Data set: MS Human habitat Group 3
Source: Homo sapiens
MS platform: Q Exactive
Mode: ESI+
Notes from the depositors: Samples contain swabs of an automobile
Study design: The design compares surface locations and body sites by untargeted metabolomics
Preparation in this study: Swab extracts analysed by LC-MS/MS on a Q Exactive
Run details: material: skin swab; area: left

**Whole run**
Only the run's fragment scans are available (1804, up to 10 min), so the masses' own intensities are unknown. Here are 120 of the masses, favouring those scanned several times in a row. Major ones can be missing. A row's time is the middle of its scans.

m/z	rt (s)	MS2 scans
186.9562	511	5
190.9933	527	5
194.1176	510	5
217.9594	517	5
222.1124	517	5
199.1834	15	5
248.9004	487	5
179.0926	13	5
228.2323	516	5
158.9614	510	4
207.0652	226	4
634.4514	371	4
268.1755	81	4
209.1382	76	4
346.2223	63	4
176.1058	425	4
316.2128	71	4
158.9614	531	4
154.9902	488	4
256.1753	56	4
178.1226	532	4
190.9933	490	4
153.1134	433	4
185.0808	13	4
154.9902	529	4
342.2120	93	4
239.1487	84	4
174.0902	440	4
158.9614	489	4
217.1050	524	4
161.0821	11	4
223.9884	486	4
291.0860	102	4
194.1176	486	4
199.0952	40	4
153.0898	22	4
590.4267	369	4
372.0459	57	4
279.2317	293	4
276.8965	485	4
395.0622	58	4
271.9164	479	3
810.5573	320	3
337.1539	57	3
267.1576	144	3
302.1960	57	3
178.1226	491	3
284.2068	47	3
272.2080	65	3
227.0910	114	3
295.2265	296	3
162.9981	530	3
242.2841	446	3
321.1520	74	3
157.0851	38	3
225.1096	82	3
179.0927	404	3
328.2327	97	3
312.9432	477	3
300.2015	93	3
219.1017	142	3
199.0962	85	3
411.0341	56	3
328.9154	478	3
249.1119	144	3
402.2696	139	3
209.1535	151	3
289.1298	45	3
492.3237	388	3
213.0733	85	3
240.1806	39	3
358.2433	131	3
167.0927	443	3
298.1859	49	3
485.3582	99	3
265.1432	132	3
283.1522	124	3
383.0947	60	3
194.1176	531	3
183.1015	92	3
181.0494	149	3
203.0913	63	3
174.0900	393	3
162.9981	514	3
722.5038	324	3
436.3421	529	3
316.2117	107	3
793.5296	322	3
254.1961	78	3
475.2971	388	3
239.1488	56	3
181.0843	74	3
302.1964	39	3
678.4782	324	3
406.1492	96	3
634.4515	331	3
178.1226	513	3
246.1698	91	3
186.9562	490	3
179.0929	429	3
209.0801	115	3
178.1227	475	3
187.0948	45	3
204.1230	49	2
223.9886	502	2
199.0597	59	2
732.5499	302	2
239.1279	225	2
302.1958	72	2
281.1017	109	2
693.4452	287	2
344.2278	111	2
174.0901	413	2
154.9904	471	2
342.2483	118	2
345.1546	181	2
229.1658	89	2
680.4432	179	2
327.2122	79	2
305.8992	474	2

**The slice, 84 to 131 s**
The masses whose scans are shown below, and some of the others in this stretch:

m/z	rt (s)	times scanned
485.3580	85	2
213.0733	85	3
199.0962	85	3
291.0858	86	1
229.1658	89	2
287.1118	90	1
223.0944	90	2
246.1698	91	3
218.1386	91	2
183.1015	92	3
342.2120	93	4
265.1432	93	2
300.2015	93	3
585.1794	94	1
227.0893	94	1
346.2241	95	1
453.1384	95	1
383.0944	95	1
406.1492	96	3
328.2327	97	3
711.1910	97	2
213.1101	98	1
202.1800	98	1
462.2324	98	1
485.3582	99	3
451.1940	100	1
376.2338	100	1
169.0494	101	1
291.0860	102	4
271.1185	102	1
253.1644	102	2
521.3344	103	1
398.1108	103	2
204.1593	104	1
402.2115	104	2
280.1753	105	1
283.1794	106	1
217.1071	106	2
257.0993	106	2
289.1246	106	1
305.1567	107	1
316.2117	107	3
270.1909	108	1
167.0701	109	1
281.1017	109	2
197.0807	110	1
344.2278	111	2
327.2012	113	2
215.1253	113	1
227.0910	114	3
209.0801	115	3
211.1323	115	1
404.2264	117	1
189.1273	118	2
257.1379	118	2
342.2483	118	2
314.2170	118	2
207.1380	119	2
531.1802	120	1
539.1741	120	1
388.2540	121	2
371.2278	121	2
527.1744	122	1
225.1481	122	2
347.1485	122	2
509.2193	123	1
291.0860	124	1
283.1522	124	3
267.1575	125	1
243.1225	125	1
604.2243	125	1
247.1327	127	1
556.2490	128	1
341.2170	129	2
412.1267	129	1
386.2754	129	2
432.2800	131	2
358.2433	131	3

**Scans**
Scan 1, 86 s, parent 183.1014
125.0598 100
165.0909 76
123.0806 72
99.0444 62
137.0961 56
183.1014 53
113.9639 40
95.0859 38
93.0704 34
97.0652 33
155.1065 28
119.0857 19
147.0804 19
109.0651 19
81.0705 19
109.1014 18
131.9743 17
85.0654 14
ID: Ion formula C10H15O3+; adduct and structure open. (p = 1.00).
Peaks:
81.0705: C6H9+
85.0654: C5H9O+ loss of C5H6O2
93.0704: C7H9+ loss of C3H6O3
95.0859: C7H11+ loss of C3H4O3
97.0652: C6H9O+ loss of C4H6O2
99.0444: C5H7O2+ loss of C5H8O
109.0651: C7H9O+ loss of C3H6O2
109.1014: C8H13+ loss of C2H2O3
119.0857: C9H11+ loss of CH2O2 + H2O
123.0806: C8H11O+ loss of C2H4O2
125.0598: C7H9O2+ loss of C3H6O
137.0961: C9H13O+ loss of CH2O2
147.0804: C10H11O+ loss of 2 H2O
155.1065: C9H15O2+ loss of CO
165.0909: C10H13O2+ loss of H2O
183.1014: precursor

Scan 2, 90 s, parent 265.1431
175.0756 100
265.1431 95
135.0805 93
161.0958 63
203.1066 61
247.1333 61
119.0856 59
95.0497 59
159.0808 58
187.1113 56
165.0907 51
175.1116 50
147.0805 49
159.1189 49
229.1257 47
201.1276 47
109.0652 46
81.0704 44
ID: Formula only (level 4): C15H20O4, [M+H]+.
Peaks:
81.0704: C6H9+
95.0497: C6H7O+
109.0652: C7H9O+
119.0856: C9H11+
135.0805: C9H11O+
147.0805: C10H11O+
159.0808: C11H11O+
161.0958: C11H13O+
165.0907: C10H13O2+
175.0756: C11H11O2+ loss of C4H10O2
175.1116: C12H15O+ loss of C3H6O3
187.1113: C13H15O+ loss of C2H6O3
201.1276: C14H17O+ loss of CH2O2 + H2O
203.1066: C13H15O2+ loss of C2H6O2
247.1333: C15H19O3+ loss of H2O
265.1431: precursor

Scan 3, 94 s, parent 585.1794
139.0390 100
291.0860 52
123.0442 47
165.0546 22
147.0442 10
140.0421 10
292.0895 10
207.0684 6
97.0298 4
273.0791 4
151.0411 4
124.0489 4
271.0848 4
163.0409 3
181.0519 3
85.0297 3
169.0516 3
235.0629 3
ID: Ion formula C26H33O15+; adduct and structure open. (p = 1.00). Likely class: Flavonoids.
Peaks:
123.0442: C7H7O2+
139.0390: C7H7O3+
147.0442: C9H7O2+
165.0546: C9H9O3+
291.0860: C15H15O6+

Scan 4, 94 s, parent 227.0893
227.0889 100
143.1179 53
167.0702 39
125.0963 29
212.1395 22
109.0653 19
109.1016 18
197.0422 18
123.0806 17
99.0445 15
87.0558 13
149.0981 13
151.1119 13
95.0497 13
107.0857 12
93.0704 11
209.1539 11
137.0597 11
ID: Small ions: 125.0963 C8H13O+, 99.0445 C5H7O2+, 87.0558 C3H7N2O+. No confident formula. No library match.

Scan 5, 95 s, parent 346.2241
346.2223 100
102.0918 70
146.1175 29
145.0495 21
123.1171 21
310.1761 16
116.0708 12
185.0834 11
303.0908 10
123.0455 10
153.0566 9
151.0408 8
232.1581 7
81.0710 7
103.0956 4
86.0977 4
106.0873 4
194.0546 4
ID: Small ions: 146.1175 C7H16NO2+, 123.1171 C9H15+, 116.0708 C5H10NO2+, 102.0918 C5H12NO+. No confident formula. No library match.

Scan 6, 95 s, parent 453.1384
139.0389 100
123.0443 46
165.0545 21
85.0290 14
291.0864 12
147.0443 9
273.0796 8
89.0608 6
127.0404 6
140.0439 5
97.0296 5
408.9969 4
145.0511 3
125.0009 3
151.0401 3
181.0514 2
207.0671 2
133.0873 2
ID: Ion C21H25O11+, likely [M+H]+ of C21H24O11; structure open. (p = 0.98).
Ranked candidates for C21H24O11 [M+H]+:
Catechin 7-O-glucopyranoside, OCC1OC(Oc2cc(O)c3c(c2)OC(c2ccc(O)c(O)c2)C(O)C3)C(O)C(O)C1O 50%
Catechin-5-O-glucoside, OCC1OC(Oc2cc(O)cc3c2CC(O)C(c2ccc(O)c(O)c2)O3)C(O)C(O)C1O 17%
Catechin 4'-O-glucopyranoside, OCC1OC(Oc2ccc(C3Oc4cc(O)cc(O)c4CC3O)cc2O)C(O)C(O)C1O 7%
Catechin 3'-glucoside, OCC1OC(Oc2cc(C3Oc4cc(O)cc(O)c4CC3O)ccc2O)C(O)C(O)C1O 5%
other 21%
Peaks:
85.0290: C4H5O2+
89.0608: C4H9O2+
123.0443: C7H7O2+
139.0389: C7H7O3+
147.0443: C9H7O2+
165.0545: C9H9O3+
291.0864: C15H15O6+

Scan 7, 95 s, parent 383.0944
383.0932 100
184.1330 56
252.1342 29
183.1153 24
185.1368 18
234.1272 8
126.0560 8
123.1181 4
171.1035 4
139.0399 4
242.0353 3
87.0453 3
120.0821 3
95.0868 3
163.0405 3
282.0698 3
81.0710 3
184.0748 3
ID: Ion formula C15H20NaO10+; adduct and structure open. This scan alone may not settle the call.

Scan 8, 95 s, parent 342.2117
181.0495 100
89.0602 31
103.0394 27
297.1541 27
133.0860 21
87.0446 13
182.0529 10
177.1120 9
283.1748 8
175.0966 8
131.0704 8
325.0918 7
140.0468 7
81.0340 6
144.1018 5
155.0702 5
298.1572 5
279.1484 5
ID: Ion formula probably C14H32NO8+. (p = 0.67).
Peaks:
81.0340: C5H5O+
87.0446: C4H7O2+
89.0602: C4H9O2+
103.0394: C4H7O3+
131.0704: C6H11O3+
155.0702: C8H11O3+
175.0966: C8H15O4+
181.0495: C9H9O4+
283.1748: C12H27O7+ loss of C2H5NO
297.1541: C12H25O8+ loss of C2H7N

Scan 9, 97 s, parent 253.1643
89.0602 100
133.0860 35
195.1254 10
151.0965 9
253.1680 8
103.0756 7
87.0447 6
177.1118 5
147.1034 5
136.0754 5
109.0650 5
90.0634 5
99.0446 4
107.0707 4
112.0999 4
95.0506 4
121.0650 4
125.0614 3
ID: Ion formula C11H25O6+; adduct and structure open. (p = 1.00).
Peaks:
87.0447: C4H7O2+
89.0602: C4H9O2+
99.0446: C5H7O2+
103.0756: C5H11O2+
107.0707: C4H11O3+
109.0650: C7H9O+
151.0965: C6H15O4+

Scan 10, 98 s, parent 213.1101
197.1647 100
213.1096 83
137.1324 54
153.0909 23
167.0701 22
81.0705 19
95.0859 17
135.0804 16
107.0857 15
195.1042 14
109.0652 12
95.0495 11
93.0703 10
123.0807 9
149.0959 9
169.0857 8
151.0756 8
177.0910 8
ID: Small ions: 137.1324 C10H17+, 135.0804 C9H11O+. No confident formula. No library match.

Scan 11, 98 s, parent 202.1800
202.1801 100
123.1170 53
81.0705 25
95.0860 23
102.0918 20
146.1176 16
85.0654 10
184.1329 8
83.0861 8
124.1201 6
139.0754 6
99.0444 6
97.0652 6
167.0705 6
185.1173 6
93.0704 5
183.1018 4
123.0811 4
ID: Ion formula C11H24NO2+; adduct and structure open. (p = 1.00).
Peaks:
81.0705: C6H9+
83.0861: C6H11+
85.0654: C5H9O+
93.0704: C7H9+
95.0860: C7H11+
97.0652: C6H9O+
99.0444: C5H7O2+
123.1170: C9H15+
202.1801: precursor

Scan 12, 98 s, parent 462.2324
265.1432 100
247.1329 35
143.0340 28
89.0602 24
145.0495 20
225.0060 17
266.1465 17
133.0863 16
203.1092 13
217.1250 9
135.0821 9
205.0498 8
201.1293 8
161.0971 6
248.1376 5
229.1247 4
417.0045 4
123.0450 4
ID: Ion C21H36NO10+, likely [M+NH4]+ of C21H32O10; structure open. (p = 0.90).
Ranked candidates for C21H32O10 [M+NH4]+:
dihydrophaseic acid 4-O-glucoside, CC(C=CC1(O)C2(C)COC1(C)CC(OC1OC(CO)C(O)C(O)C1O)C2)=CC(=O)O 43%
other 57%
Peaks:
89.0602: C4H9O2+
123.0450: C7H7O2+
143.0340: C6H7O4+
145.0495: C6H9O4+
161.0971: C11H13O+
205.0498: C11H9O4+
247.1329: C15H19O3+
265.1432: C15H21O4+

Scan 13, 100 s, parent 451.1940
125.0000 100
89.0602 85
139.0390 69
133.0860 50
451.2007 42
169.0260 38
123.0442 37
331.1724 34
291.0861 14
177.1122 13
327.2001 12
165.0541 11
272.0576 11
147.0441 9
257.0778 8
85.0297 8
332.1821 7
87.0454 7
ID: Ion C16H36O12P+, likely [M+H]+ of C16H35O12P; structure open. (p = 0.75).
Ranked candidates for C16H35O12P [M+H]+:
O=P(O)(O)OCCOCCOCCOCCOCCOCCOCCOCCO (in silico) 17%
other 83%
Peaks:
89.0602: C4H9O2+
123.0442: C7H7O2+
125.0000: C2H6O4P+
139.0390: C7H7O3+
147.0441: C9H7O2+
165.0541: C9H9O3+
169.0260: C4H10O5P+

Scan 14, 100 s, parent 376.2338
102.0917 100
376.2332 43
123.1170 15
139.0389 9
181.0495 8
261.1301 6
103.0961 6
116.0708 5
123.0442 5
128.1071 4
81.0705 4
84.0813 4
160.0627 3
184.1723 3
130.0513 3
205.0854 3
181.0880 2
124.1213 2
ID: Small ions: 139.0389 C7H7O3+, 123.1170 C9H15+, 116.0708 C5H10NO2+, 102.0917 C5H12NO+. Candidate ion formulas, none certain: C18H34NO7+ 0.18. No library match.

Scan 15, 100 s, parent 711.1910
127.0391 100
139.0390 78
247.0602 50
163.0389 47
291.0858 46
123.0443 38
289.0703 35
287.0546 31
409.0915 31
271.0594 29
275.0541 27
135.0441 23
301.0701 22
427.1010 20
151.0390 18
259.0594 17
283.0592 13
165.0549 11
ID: Ion C35H35O16+, likely [M+H]+ of C35H34O16; structure open. (p = 0.98).
Ranked candidates for C35H34O16 [M+H]+:
Oc1cc(O)c2c(c1)OC(c1ccc(O)c(O)c1)C(OC1OCC(O)C(O)C1O)C2c1c(O)cc(O)c2c1OC(c1ccc(O)c(O)c1)C(O)C2 (in silico) 16%
Oc1cc(O)c2c(c1)OC(c1ccc(O)c(O)c1)C(O)C2c1c(OC2OCC(O)C(O)C2O)cc(O)c2c1OC(c1ccc(O)c(O)c1)C(O)C2 6%
other 78%
Peaks:
123.0443: C7H7O2+
127.0391: C6H7O3+
135.0441: C8H7O2+
139.0390: C7H7O3+
151.0390: C8H7O3+
163.0389: C9H7O3+
165.0549: C9H9O3+
247.0602: C13H11O5+
287.0546: C15H11O6+
289.0703: C15H13O6+
291.0858: C15H15O6+
301.0701: C16H13O6+
409.0915: C22H17O8+

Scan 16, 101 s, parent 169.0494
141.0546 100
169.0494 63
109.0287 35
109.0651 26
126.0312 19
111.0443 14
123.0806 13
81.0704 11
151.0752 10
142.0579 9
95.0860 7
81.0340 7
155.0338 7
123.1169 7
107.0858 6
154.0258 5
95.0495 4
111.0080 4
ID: Ion formula C8H9O4+; adduct and structure open. (p = 1.00).
Peaks:
81.0340: C5H5O+ loss of C3H4O3
81.0704: C6H9+ loss of C2O4
95.0495: C6H7O+ loss of C2H2O3
109.0287: C6H5O2+ loss of C2H4O2
111.0443: C6H7O2+ loss of C2H2O2
126.0312: C6H6O3+•
141.0546: C7H9O3+ loss of CO
155.0338: C7H7O4+ loss of CH2
169.0494: precursor

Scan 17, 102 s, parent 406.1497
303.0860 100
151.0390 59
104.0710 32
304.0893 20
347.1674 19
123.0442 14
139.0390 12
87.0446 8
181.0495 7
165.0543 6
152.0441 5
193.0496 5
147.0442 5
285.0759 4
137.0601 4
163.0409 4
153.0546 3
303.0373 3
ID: Ion C20H24NO8+, likely [M+H]+ of C20H23NO8; structure open. (p = 0.95).
Ranked candidates for C20H23NO8 [M+H]+:
O=C(O)CCCNCc1c(O)cc(O)c2c1OC(c1ccc(O)c(O)c1)C(O)C2 (in silico) 20%
other 80%
Peaks:
87.0446: C4H7O2+
104.0710: C4H10NO2+
123.0442: C7H7O2+
137.0601: C8H9O2+
139.0390: C7H7O3+
147.0442: C9H7O2+
151.0390: C8H7O3+
165.0543: C9H9O3+
181.0495: C9H9O4+
193.0496: C10H9O4+
285.0759: C16H13O5+
303.0860: C16H15O6+

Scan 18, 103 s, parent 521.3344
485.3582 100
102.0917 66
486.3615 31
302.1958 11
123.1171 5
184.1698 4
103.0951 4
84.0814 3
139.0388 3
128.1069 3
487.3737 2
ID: Neutral losses: HCl to 485.3582. Small ions: 123.1171 C9H15+, 102.0917 C5H12NO+. No confident formula. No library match.

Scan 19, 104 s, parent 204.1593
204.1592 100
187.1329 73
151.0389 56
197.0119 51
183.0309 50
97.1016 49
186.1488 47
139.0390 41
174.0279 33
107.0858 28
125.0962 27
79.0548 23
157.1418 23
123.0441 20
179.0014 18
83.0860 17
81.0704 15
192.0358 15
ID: Ion C10H22NO3+, likely [M+H]+ of C10H21NO3; structure open.

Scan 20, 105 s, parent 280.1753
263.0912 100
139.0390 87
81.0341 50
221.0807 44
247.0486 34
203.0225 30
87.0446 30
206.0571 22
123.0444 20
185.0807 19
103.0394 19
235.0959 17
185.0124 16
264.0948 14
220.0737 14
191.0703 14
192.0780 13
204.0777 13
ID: Small ions: 103.0394 C4H7O3+, 87.0446 C4H7O2+, 81.0341 C5H5O+. No confident formula. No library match.

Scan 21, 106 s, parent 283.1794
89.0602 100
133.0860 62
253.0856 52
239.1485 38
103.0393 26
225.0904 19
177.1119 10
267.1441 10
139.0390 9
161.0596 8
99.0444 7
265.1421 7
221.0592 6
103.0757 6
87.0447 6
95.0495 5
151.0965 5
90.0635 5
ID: Small ions: 103.0757 C5H11O2+, 95.0495 C6H7O+, 89.0602 C4H9O2+. No confident formula. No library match.

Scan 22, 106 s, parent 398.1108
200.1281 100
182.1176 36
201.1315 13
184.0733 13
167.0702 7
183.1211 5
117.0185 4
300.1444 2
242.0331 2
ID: Candidate ion formulas, none certain: C14H24NO10S+ 0.86. Assuming C14H24NO10S+: assigned product ions: 200.1281 C10H18NO3+, 182.1176 C10H16NO2+, 167.0702 C9H11O3+. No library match.

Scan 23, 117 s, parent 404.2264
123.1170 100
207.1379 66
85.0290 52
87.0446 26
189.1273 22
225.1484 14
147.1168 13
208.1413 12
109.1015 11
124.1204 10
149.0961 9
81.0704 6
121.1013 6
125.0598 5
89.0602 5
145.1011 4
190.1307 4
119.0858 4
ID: Tentatively CC(=O)C=C(O)C1=C(C)CC(OC2OC(CO)C(O)C(O)C2O)CC1(C)C or a related isomer (C19H30O8, [M+NH4]+). (p = 0.51). Likely class: Prenol lipids.
Ranked candidates for C19H30O8 [M+NH4]+:
CC(=O)C=C(O)C1=C(C)CC(OC2OC(CO)C(O)C(O)C2O)CC1(C)C 30%
CC(=O)C=CC12OC1(C)CC(OC1OC(CO)C(O)C(O)C1O)CC2(C)C 5%
Citroside A, CC(=O)C=C=C1C(C)(C)CC(O)CC1(C)OC1OC(CO)C(O)C(O)C1O 4%
other 61%
Peaks:
81.0704: C6H9+
85.0290: C4H5O2+
87.0446: C4H7O2+
89.0602: C4H9O2+
109.1015: C8H13+
119.0858: C9H11+
121.1013: C9H13+
123.1170: C9H15+
125.0598: C7H9O2+
145.1011: C11H13+
147.1168: C11H15+
149.0961: C10H13O+
189.1273: C13H17O+
207.1379: C13H19O2+
225.1484: C13H21O3+

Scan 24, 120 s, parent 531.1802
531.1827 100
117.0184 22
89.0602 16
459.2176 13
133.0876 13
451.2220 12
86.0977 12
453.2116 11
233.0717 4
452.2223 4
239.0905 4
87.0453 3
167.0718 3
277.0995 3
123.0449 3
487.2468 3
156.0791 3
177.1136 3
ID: Small ions: 117.0184 C4H5O4+, 89.0602 C4H9O2+. No confident formula. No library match.

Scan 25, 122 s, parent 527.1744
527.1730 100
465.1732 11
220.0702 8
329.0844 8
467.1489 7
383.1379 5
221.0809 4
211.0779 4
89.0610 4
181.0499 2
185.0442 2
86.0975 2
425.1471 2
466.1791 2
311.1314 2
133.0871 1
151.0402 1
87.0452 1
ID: No confident formula. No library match.

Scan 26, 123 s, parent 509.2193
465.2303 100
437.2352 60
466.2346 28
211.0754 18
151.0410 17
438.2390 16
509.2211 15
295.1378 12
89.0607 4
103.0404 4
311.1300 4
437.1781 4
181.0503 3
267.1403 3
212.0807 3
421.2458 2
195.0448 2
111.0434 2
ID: Ion formula probably C20H38NaO13+. (p = 0.61).
Ranked candidates for C20H38O13 [M+Na]+:
O=C(O)C(=O)OCCOCCOCCOCCOCCOCCOCCOCCOCCO (in silico) 19%
other 81%
Peaks:
89.0607: C4H9O2+
211.0754: C14H11O2+
437.2352: C18H38NaO10+ loss of C2O3
465.2303: C19H38NaO11+ loss of CO2
509.2211: precursor

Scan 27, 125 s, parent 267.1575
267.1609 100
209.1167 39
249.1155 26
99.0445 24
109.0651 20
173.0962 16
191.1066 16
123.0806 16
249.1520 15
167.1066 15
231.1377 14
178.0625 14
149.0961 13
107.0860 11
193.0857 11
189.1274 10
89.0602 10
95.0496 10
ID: Neutral losses: 2 H2O to 231.1377. Small ions: 149.0961 C10H13O+, 123.0806 C8H11O+, 109.0651 C7H9O+, 99.0445 C5H7O2+, 89.0602 C4H9O2+. No confident formula. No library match.

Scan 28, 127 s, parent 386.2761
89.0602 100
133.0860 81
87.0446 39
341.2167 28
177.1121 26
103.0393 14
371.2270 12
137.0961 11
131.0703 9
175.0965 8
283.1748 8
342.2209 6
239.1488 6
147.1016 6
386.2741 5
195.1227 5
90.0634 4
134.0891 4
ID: Small ions: 147.1016 C7H15O3+, 137.0961 C9H13O+, 131.0703 C6H11O3+, 103.0393 C4H7O3+, 89.0602 C4H9O2+, 87.0446 C4H7O2+. No confident formula. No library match.

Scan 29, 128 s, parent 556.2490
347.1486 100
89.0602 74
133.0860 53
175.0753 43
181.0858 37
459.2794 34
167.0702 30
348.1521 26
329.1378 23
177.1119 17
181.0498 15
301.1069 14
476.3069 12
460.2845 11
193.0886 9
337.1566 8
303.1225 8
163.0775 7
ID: Small ions: 89.0602 C4H9O2+. Candidate ion formulas, none certain: C27H43NO7PS+ 0.13. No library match.

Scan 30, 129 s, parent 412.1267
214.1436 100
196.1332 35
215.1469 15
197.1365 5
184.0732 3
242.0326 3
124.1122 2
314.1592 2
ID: Candidate ion formulas, none certain: C15H26NO10S+ 0.50. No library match.

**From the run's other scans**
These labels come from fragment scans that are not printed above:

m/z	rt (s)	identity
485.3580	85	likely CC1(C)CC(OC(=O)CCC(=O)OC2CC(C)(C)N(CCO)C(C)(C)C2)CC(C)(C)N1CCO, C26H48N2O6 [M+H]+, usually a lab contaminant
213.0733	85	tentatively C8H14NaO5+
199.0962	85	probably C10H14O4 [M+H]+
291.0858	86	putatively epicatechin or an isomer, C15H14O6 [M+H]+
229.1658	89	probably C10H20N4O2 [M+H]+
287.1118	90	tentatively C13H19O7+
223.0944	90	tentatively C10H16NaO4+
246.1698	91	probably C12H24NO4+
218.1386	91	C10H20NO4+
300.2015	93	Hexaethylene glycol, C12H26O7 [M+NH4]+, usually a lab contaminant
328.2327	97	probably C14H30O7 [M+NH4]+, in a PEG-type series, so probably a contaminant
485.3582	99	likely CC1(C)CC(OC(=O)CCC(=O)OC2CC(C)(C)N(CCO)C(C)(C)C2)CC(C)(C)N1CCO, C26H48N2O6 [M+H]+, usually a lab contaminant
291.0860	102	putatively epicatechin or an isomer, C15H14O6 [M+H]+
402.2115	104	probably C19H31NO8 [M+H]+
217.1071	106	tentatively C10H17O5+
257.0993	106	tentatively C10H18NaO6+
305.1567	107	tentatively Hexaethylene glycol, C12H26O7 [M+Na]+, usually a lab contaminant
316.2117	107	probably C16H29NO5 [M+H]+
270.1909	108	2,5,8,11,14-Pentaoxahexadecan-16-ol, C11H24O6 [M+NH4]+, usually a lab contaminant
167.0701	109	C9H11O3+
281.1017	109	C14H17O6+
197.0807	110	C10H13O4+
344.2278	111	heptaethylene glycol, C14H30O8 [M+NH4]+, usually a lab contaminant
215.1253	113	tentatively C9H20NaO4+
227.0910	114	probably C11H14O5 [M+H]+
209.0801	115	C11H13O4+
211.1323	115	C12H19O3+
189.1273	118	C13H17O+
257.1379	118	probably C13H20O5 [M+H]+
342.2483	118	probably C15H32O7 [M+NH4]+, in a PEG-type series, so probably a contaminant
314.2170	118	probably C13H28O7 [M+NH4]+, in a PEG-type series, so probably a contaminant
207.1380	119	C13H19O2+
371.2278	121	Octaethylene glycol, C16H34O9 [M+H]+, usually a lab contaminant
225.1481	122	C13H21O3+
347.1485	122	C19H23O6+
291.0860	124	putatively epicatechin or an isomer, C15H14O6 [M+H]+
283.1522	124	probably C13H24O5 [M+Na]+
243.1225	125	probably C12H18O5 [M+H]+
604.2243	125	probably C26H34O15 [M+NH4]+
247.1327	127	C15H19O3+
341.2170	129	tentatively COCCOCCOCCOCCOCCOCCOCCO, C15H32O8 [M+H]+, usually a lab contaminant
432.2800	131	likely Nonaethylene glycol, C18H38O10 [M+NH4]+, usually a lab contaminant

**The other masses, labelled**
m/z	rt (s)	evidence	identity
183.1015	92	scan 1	C10H15O3+
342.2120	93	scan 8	tentatively C14H32NO8+
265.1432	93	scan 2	probably C15H20O4 [M+H]+
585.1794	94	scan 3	C26H33O15+
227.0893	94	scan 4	unknown
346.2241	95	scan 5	unknown
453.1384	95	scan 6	probably C21H24O11 [M+H]+
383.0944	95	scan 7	probably C15H20NaO10+
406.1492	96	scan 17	probably C20H23NO8 [M+H]+
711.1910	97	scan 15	probably C35H34O16 [M+H]+
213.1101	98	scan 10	unknown
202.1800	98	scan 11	C11H24NO2+
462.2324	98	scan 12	probably C21H32O10 [M+NH4]+
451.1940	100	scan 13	probably C16H35O12P [M+H]+
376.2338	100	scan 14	unknown
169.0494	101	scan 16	C8H9O4+
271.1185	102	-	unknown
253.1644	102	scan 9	C11H25O6+, in a PEG-type series, so probably a contaminant
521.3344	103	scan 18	unknown
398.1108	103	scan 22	unknown
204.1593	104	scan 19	probably C10H21NO3 [M+H]+
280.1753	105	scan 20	unknown
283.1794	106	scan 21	unknown
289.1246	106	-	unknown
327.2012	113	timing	probably [M+H]+ of the molecule that gives 344.2278 (heptaethylene glycol), usually a lab contaminant
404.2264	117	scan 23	tentatively CC(=O)C=C(O)C1=C(C)CC(OC2OC(CO)C(O)C(O)C2O)CC1(C)C or an isomer, C19H30O8 [M+NH4]+
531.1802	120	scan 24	unknown
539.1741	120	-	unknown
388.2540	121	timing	probably [M+NH4]+ of the molecule that gives 371.2278 (Octaethylene glycol), usually a lab contaminant
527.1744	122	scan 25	unknown
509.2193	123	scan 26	tentatively C20H38NaO13+
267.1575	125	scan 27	unknown
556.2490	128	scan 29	unknown
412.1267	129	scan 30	unknown
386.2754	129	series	likely a PEG-type polymer or detergent, in a series 44.026 Da apart in neutral mass
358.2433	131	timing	probably [M+NH4]+ of the molecule that gives 341.2170 (tentatively COCCOCCOCCOCCOCCOCCOCCO), usually a lab contaminant

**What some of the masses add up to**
- At 111 s, 2 masses probably come from one molecule, heptaethylene glycol (C14H30O8), usually a lab contaminant: 344.2278 [M+NH4]+ and 327.2012 [M+H]+.
- At 121 s, 2 masses probably come from one molecule, Octaethylene glycol (C16H34O9), usually a lab contaminant: 371.2278 [M+H]+ and 388.2540 [M+NH4]+.
- At 129 s, 2 masses probably come from one molecule, tentatively COCCOCCOCCOCCOCCOCCOCCO (C15H32O8), usually a lab contaminant: 341.2170 [M+H]+ and 358.2433 [M+NH4]+.